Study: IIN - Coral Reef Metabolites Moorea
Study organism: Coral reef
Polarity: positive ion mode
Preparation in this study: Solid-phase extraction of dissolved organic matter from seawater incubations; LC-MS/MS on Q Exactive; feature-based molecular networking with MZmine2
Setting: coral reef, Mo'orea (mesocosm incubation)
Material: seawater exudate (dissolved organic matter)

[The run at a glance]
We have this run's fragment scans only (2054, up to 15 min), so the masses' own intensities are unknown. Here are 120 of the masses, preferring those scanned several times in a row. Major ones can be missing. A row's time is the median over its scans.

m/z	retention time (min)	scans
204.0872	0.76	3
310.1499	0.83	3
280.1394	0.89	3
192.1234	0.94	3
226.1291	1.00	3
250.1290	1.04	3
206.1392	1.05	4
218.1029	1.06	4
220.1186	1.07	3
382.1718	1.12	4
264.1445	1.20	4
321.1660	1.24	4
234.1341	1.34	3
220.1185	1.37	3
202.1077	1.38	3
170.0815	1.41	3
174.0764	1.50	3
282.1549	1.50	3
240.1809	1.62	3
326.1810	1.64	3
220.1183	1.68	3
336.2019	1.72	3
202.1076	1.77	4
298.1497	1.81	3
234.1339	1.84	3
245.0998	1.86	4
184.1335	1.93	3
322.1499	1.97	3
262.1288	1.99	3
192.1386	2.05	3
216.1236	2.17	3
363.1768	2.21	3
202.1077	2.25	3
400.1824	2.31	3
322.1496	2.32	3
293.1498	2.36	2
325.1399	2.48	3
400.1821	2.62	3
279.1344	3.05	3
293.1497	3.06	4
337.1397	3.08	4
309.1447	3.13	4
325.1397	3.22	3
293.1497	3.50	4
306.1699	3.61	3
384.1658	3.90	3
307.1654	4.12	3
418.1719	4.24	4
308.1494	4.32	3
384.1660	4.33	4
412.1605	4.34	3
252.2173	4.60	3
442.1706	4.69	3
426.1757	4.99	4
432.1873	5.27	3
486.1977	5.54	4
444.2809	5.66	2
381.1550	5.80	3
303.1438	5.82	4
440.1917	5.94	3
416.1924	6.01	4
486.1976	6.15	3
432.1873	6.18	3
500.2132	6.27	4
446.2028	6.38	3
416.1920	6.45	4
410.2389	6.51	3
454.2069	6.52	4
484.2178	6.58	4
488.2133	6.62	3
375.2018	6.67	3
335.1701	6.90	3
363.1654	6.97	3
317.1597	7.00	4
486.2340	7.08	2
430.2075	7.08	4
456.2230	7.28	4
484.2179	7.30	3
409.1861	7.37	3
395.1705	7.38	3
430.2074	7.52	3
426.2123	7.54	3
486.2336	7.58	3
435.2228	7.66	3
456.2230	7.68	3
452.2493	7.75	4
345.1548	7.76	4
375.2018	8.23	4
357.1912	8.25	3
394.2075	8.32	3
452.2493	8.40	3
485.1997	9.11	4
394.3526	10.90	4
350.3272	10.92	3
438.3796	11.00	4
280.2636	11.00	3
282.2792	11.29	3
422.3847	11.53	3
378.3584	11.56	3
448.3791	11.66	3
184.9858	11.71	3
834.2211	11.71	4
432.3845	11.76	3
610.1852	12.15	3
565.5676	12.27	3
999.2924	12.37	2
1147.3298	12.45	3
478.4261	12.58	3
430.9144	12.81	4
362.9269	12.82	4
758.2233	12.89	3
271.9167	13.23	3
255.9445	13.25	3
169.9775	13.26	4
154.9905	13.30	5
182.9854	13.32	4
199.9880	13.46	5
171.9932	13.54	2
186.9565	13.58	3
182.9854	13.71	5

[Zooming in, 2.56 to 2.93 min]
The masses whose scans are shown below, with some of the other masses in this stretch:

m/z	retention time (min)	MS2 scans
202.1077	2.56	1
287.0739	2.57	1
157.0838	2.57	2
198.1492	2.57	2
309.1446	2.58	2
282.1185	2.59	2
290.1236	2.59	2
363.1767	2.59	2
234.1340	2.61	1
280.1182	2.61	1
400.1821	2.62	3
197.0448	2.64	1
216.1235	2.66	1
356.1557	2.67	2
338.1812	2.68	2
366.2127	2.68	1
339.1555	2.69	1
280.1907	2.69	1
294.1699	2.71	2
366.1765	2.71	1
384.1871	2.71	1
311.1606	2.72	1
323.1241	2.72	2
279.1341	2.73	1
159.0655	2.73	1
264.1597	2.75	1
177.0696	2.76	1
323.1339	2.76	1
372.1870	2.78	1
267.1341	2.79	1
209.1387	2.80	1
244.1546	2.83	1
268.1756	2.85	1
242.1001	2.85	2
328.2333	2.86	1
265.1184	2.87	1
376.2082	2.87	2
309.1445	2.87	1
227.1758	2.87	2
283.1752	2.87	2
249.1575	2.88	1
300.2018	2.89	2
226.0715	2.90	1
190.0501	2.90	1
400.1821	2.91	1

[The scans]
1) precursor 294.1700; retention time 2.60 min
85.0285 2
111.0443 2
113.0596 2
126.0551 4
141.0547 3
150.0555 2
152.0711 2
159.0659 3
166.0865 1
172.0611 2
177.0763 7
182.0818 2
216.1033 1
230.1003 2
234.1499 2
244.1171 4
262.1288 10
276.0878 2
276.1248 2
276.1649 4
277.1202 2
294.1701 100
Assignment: Best ion formula, uncertain: C16H24NO4+.
Peak formulas, by exact mass: 85.0285: C4H5O2+; 111.0443: C6H7O2+; 113.0596: C6H9O2+; 126.0551: C6H8NO2+; 141.0547: C7H9O3+; 150.0555: C8H8NO2+; 152.0711: C8H10NO2+; 159.0659: C7H11O4+; 166.0865: C9H12NO2+; 172.0611: C7H10NO4+; 182.0818: C9H12NO3+; 234.1499: C14H20NO2+ (loss of C2H4O2); 294.1701: C16H24NO4+ (precursor)

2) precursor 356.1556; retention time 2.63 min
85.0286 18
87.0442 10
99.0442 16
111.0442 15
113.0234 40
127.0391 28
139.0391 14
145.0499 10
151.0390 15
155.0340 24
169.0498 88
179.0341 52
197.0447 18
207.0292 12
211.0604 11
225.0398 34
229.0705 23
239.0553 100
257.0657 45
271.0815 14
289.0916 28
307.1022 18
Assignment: C13H26NO10+; most likely C13H22O10 as [M+NH4]+. No structure assigned.
Peak formulas, by exact mass: 85.0286: C4H5O2+; 87.0442: C4H7O2+; 99.0442: C5H7O2+; 111.0442: C6H7O2+; 113.0234: C5H5O3+; 127.0391: C6H7O3+; 139.0391: C7H7O3+; 145.0499: C6H9O4+; 151.0390: C8H7O3+; 155.0340: C7H7O4+; 169.0498: C8H9O4+; 179.0341: C9H7O4+; 211.0604: C10H11O5+; 225.0398: C10H9O6+; 229.0705: C10H13O6+; 239.0553: C11H11O6+; 257.0657: C11H13O7+; 271.0815: C12H15O7+; 289.0916: C12H17O8+; 307.1022: C12H19O9+

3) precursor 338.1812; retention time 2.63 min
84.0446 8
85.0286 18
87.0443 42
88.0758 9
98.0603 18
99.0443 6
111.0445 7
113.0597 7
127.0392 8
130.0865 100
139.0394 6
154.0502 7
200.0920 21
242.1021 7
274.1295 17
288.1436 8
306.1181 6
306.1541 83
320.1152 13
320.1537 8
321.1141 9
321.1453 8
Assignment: Best ion formula, uncertain: C14H28NO8+. The call may need more than this one scan.
Peak formulas, by exact mass: 84.0446: C4H6NO+; 85.0286: C4H5O2+; 87.0443: C4H7O2+; 88.0758: C4H10NO+; 98.0603: C5H8NO+; 99.0443: C5H7O2+; 111.0445: C6H7O2+; 113.0597: C6H9O2+; 127.0392: C6H7O3+; 130.0865: C6H12NO2+; 139.0394: C7H7O3+; 154.0502: C7H8NO3+; 242.1021: C11H16NO5+; 274.1295: C12H20NO6+; 288.1436: C13H22NO6+; 306.1541: C13H24NO7+ (loss of CH4O)

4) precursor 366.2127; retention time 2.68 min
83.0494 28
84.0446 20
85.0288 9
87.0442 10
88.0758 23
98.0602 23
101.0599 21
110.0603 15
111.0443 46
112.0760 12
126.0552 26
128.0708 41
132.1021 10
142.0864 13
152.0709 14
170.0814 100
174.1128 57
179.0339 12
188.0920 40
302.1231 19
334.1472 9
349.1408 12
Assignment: C16H32NO8+; most likely C16H31NO8 as [M+H]+. No structure assigned.
Peak formulas, by exact mass: 83.0494: C5H7O+; 84.0446: C4H6NO+; 85.0288: C4H5O2+; 87.0442: C4H7O2+; 88.0758: C4H10NO+; 98.0602: C5H8NO+; 101.0599: C5H9O2+; 110.0603: C6H8NO+; 111.0443: C6H7O2+; 112.0760: C6H10NO+; 126.0552: C6H8NO2+; 128.0708: C6H10NO2+; 132.1021: C6H14NO2+; 142.0864: C7H12NO2+; 152.0709: C8H10NO2+; 170.0814: C8H12NO3+; 174.1128: C8H16NO3+; 179.0339: C9H7O4+; 188.0920: C8H14NO4+

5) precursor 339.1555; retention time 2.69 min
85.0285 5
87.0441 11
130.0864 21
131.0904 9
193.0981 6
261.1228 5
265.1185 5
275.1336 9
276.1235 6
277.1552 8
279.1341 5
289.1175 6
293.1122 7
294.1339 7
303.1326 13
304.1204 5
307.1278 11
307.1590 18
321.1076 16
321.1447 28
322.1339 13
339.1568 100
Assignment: Best ion formula, uncertain: C16H23N2O6+.
Peak formulas, by exact mass: 85.0285: C4H5O2+; 87.0441: C4H7O2+; 130.0864: C6H12NO2+; 193.0981: C10H13N2O2+; 261.1228: C14H17N2O3+ (loss of C2H6O3); 265.1185: C13H17N2O4+ (loss of C3H6O2); 276.1235: C15H18NO4+ (loss of CH5NO2); 277.1552: C15H21N2O3+ (loss of CH2O3); 279.1341: C14H19N2O4+ (loss of C2H4O2); 294.1339: C15H20NO5+ (loss of CH3NO); 321.1447: C16H21N2O5+ (loss of H2O); 339.1568: C16H23N2O6+ (precursor)

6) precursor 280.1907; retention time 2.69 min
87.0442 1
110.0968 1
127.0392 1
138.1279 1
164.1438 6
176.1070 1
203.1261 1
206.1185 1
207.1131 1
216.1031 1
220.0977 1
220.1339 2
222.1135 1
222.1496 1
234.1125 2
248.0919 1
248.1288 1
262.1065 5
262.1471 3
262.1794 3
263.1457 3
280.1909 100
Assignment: Best ion formula, uncertain: C16H26NO3+.
Peak formulas, by exact mass: 87.0442: C4H7O2+; 110.0968: C7H12N+; 127.0392: C6H7O3+; 138.1279: C9H16N+; 164.1438: C11H18N+; 176.1070: C11H14NO+; 206.1185: C12H16NO2+ (loss of C4H10O); 220.1339: C13H18NO2+ (loss of C3H8O); 222.1135: C12H16NO3+ (loss of C4H10); 222.1496: C13H20NO2+ (loss of C3H6O); 262.1794: C16H24NO2+ (loss of H2O); 280.1909: C16H26NO3+ (precursor)

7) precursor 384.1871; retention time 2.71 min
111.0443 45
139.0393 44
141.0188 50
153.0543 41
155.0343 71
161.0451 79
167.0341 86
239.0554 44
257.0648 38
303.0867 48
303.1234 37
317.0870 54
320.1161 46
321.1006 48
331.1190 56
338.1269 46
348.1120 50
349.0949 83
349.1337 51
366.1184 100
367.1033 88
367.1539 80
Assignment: Best ion formula, uncertain: C15H30NO10+. Another ion of the same compound would help confirm this.

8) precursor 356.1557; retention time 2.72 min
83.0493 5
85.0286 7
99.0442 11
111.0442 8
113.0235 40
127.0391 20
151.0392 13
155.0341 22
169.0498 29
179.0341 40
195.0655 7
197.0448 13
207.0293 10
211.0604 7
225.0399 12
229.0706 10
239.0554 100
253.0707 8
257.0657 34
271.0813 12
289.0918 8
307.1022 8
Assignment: C13H26NO10+; most likely C13H22O10 as [M+NH4]+. No structure assigned.
Peak formulas, by exact mass: 83.0493: C5H7O+; 85.0286: C4H5O2+; 99.0442: C5H7O2+; 111.0442: C6H7O2+; 113.0235: C5H5O3+; 127.0391: C6H7O3+; 151.0392: C8H7O3+; 155.0341: C7H7O4+; 169.0498: C8H9O4+; 179.0341: C9H7O4+; 195.0655: C10H11O4+; 211.0604: C10H11O5+; 225.0399: C10H9O6+; 229.0706: C10H13O6+; 239.0554: C11H11O6+; 253.0707: C12H13O6+; 257.0657: C11H13O7+; 271.0813: C12H15O7+; 289.0918: C12H17O8+; 307.1022: C12H19O9+

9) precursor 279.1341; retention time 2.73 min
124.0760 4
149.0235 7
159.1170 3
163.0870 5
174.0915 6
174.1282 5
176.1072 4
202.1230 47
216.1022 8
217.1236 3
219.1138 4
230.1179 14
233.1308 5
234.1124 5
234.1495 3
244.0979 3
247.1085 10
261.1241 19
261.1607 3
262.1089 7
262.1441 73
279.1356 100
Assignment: Best ion formula, uncertain: C14H19N2O4+. A better scan would help confirm this.

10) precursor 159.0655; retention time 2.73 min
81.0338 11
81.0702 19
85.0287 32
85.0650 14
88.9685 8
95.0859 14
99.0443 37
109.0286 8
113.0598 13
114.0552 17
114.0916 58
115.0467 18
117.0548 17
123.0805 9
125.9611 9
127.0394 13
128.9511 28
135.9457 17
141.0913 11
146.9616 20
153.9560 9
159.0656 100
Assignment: C7H11O4+; most likely C7H10O4 as [M+H]+. No structure assigned.

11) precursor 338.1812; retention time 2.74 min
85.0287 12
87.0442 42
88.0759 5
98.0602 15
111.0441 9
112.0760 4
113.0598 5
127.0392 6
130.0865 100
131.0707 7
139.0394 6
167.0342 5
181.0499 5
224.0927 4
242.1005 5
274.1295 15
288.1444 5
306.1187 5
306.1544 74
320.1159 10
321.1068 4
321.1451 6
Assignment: Best ion formula, uncertain: C14H28NO8+. The call may need more than this one scan.
Peak formulas, by exact mass: 85.0287: C4H5O2+; 87.0442: C4H7O2+; 88.0759: C4H10NO+; 98.0602: C5H8NO+; 111.0441: C6H7O2+; 112.0760: C6H10NO+; 113.0598: C6H9O2+; 127.0392: C6H7O3+; 130.0865: C6H12NO2+; 131.0707: C6H11O3+; 139.0394: C7H7O3+; 167.0342: C8H7O4+; 181.0499: C9H9O4+; 224.0927: C11H14NO4+; 274.1295: C12H20NO6+; 288.1444: C13H22NO6+; 306.1544: C13H24NO7+ (loss of CH4O)

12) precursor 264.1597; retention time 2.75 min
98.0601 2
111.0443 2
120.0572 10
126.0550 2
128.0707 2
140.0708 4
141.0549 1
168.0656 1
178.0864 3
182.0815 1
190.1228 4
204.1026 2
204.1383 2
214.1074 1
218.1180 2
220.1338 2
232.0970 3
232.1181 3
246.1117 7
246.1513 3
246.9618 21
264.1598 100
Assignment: C15H22NO3+; most likely C15H21NO3 as [M+H]+. No structure assigned.

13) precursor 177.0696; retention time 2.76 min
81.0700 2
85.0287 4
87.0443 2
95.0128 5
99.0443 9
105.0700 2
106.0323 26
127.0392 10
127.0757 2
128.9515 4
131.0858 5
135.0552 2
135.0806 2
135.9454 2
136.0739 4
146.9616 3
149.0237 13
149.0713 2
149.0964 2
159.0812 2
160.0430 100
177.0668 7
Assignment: C6H13N2O2S+; most likely C6H12N2O2S as [M+H]+. No structure assigned.
Peak formulas, by exact mass: 85.0287: C4H5O2+ (loss of C2H8N2S); 95.0128: C5H3O2+; 99.0443: C5H7O2+ (loss of CH6N2S); 106.0323: C3H8NOS+ (loss of C3H5NO); 160.0430: C6H10NO2S+ (loss of NH3)

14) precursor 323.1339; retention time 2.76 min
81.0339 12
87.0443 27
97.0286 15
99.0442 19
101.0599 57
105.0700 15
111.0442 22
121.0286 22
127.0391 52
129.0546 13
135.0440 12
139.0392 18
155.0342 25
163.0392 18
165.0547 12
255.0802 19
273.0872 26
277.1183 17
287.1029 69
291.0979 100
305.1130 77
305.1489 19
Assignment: Fragments with one fitting formula: 129.0546 C6H9O3+, 127.0391 C6H7O3+, 111.0442 C6H7O2+, 105.0700 C8H9+, 101.0599 C5H9O2+, 99.0442 C5H7O2+, 97.0286 C5H5O2+, 87.0443 C4H7O2+, 81.0339 C5H5O+. No formula scored well. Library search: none.

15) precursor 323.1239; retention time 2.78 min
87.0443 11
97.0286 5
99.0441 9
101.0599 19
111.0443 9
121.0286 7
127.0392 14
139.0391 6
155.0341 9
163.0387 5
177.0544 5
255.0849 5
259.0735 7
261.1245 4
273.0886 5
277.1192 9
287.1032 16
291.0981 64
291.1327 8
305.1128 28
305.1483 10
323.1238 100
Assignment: Composition C15H19N2O6+; not identified further.
Peak formulas, by exact mass: 87.0443: C4H7O2+; 97.0286: C5H5O2+; 99.0441: C5H7O2+; 101.0599: C5H9O2+; 111.0443: C6H7O2+; 121.0286: C7H5O2+; 127.0392: C6H7O3+; 139.0391: C7H7O3+; 155.0341: C7H7O4+; 163.0387: C9H7O3+; 177.0544: C10H9O3+; 261.1245: C14H17N2O3+ (loss of CH2O3); 277.1192: C14H17N2O4+ (loss of CH2O2); 287.1032: C15H15N2O4+ (loss of 2 H2O); 291.0981: C14H15N2O5+ (loss of CH4O); 305.1128: C15H17N2O5+ (loss of H2O); 323.1238: C15H19N2O6+ (precursor)

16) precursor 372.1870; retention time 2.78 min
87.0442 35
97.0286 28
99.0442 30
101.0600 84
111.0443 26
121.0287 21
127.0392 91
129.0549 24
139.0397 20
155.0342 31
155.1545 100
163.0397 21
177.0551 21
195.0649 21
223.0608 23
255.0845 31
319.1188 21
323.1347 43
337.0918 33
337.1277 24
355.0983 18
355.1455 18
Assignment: C14H30NO10+; most likely C14H26O10 as [M+NH4]+. No structure assigned.
Peak formulas, by exact mass: 87.0442: C4H7O2+; 97.0286: C5H5O2+; 99.0442: C5H7O2+; 101.0600: C5H9O2+; 111.0443: C6H7O2+; 121.0287: C7H5O2+; 127.0392: C6H7O3+; 129.0549: C6H9O3+; 139.0397: C7H7O3+; 155.0342: C7H7O4+; 163.0397: C9H7O3+; 177.0551: C10H9O3+; 195.0649: C10H11O4+; 323.1347: C13H23O9+

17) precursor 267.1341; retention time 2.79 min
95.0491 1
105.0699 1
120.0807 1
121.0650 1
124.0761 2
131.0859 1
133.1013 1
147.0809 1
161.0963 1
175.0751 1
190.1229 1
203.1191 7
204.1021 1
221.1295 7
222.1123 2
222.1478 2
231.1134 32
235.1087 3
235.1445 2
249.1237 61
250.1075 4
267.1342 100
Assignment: Composition C13H19N2O4+; not identified further.
Peak formulas, by exact mass: 203.1191: C12H15N2O+ (loss of CH2O2 + H2O); 221.1295: C12H17N2O2+ (loss of CH2O2); 231.1134: C13H15N2O2+ (loss of 2 H2O); 235.1087: C12H15N2O3+ (loss of CH4O); 249.1237: C13H17N2O3+ (loss of H2O); 250.1075: C13H16NO4+ (loss of NH3); 267.1342: C13H19N2O4+ (precursor)

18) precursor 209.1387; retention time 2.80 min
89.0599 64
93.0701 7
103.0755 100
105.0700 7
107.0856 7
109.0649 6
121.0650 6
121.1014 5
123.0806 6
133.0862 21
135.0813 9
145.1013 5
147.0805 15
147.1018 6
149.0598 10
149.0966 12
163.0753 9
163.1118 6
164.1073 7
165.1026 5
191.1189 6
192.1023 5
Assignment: Tentatively COCCOCCOCCOCCO or a related isomer (C9H20O5, [M+H]+).
Structure candidates for C9H20O5 [M+H]+, most likely first: COCCOCCOCCOCCO: 0.42; something else: 0.58
Peak formulas, by exact mass: 89.0599: C4H9O2+; 93.0701: C7H9+; 103.0755: C5H11O2+; 105.0700: C8H9+; 107.0856: C8H11+; 109.0649: C7H9O+; 121.0650: C8H9O+; 123.0806: C8H11O+; 133.0862: C6H13O3+ (loss of C3H8O2); 147.1018: C7H15O3+ (loss of C2H6O2)

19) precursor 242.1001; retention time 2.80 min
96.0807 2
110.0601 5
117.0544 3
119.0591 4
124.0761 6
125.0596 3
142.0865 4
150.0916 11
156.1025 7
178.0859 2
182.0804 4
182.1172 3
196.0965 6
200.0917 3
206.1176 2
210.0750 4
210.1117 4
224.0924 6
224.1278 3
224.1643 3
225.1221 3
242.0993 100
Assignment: Best ion formula, uncertain: C9H17NNaO5+.
Peak formulas, by exact mass: 96.0807: C6H10N+; 110.0601: C6H8NO+; 117.0544: C5H9O3+; 124.0761: C7H10NO+; 125.0596: C7H9O2+; 142.0865: C7H12NO2+; 150.0916: C9H12NO+; 156.1025: C8H14NO2+ (loss of CH3NaO3); 182.0804: C9H12NO3+; 200.0917: C9H14NO4+; 242.0993: C9H17NNaO5+ (precursor)

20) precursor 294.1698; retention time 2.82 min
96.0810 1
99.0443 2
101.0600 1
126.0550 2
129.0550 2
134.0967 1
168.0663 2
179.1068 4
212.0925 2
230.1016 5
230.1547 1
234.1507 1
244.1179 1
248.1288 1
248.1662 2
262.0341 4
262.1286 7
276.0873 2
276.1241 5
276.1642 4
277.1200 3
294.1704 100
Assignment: Composition C16H24NO4+; not identified further. A better scan would help confirm this.

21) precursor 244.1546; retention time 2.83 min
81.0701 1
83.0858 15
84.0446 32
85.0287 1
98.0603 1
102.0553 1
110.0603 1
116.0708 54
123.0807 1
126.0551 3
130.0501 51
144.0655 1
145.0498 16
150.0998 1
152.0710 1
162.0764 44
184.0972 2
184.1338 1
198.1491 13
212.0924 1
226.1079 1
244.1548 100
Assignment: Composition C12H22NO4+; not identified further.
Peak formulas, by exact mass: 83.0858: C6H11+; 84.0446: C4H6NO+; 116.0708: C5H10NO2+; 126.0551: C6H8NO2+; 130.0501: C5H8NO3+; 145.0498: C6H9O4+ (loss of C6H13N); 162.0764: C6H12NO4+ (loss of C6H10); 198.1491: C11H20NO2+ (loss of CH2O2); 244.1548: C12H22NO4+ (precursor)

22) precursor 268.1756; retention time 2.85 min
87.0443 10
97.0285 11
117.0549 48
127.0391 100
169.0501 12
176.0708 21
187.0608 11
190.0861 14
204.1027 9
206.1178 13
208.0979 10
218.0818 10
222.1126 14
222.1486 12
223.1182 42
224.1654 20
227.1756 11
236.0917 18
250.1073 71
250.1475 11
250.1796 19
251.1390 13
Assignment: Best ion formula, uncertain: C11H26NO6+. A better scan would help confirm this.

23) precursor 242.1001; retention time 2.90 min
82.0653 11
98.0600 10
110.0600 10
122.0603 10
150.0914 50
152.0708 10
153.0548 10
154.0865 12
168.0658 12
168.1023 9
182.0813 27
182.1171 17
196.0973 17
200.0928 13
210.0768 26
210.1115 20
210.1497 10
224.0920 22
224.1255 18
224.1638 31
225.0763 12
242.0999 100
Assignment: Best ion formula, uncertain: C9H17NNaO5+. A better scan would help confirm this.
Peak formulas, by exact mass: 82.0653: C5H8N+; 98.0600: C5H8NO+; 110.0600: C6H8NO+; 122.0603: C7H8NO+; 150.0914: C9H12NO+; 152.0708: C8H10NO2+; 153.0548: C8H9O3+; 154.0865: C8H12NO2+; 168.0658: C8H10NO3+; 168.1023: C9H14NO2+; 182.0813: C9H12NO3+; 200.0928: C9H14NO4+; 242.0999: C9H17NNaO5+ (precursor)

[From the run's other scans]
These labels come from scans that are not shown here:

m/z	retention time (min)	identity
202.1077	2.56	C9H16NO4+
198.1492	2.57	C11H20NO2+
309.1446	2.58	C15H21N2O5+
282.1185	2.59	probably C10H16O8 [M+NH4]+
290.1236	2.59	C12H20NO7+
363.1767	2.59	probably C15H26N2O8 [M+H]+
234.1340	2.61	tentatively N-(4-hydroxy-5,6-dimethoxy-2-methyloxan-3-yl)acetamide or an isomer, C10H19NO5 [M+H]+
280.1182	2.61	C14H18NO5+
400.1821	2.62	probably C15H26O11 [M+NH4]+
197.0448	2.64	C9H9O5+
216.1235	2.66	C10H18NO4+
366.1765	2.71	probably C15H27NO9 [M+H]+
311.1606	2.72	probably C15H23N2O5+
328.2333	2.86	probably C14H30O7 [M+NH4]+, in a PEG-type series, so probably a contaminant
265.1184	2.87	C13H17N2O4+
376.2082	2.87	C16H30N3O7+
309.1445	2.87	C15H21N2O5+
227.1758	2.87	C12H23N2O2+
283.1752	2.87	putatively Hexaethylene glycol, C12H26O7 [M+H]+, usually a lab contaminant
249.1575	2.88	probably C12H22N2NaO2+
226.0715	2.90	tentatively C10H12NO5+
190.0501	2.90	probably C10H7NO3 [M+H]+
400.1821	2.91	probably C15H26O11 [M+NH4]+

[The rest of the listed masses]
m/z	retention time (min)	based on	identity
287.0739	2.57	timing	probably [M+Na]+ of the molecule that gives 282.1185 (C10H16O8)
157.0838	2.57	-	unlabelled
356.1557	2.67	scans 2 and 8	probably C13H22O10 [M+NH4]+
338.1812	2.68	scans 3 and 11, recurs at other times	tentatively C14H28NO8+ (perhaps background, or a peak's tail)
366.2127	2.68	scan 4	probably C16H31NO8 [M+H]+
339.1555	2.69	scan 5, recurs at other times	tentatively C16H23N2O6+ (perhaps background, or a peak's tail)
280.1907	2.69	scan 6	tentatively C16H26NO3+
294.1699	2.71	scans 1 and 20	tentatively C16H24NO4+
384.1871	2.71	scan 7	tentatively C15H30NO10+
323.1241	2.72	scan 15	C15H19N2O6+
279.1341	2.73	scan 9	tentatively C14H19N2O4+
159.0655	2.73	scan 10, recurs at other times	probably C7H10O4 [M+H]+ (perhaps background, or a peak's tail)
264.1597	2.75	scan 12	probably C15H21NO3 [M+H]+
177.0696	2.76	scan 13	probably C6H12N2O2S [M+H]+
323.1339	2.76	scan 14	unlabelled
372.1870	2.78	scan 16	probably C14H26O10 [M+NH4]+
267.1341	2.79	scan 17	C13H19N2O4+
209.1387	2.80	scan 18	tentatively COCCOCCOCCOCCO or an isomer, C9H20O5 [M+H]+, usually a lab contaminant
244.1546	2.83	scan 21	C12H22NO4+
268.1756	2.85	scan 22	tentatively C11H26NO6+
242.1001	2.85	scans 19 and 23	tentatively C9H17NNaO5+
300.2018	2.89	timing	probably [M+NH4]+ of the molecule that gives 283.1752 (putatively Hexaethylene glycol), usually a lab contaminant

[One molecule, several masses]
- At 2.59 min, 2 masses probably come from one molecule, C10H16O8: 282.1185 [M+NH4]+ and 287.0739 [M+Na]+.
- At 2.87 min, 2 masses probably come from one molecule, putatively Hexaethylene glycol (C12H26O7), usually a lab contaminant: 283.1752 [M+H]+ and 300.2018 [M+NH4]+.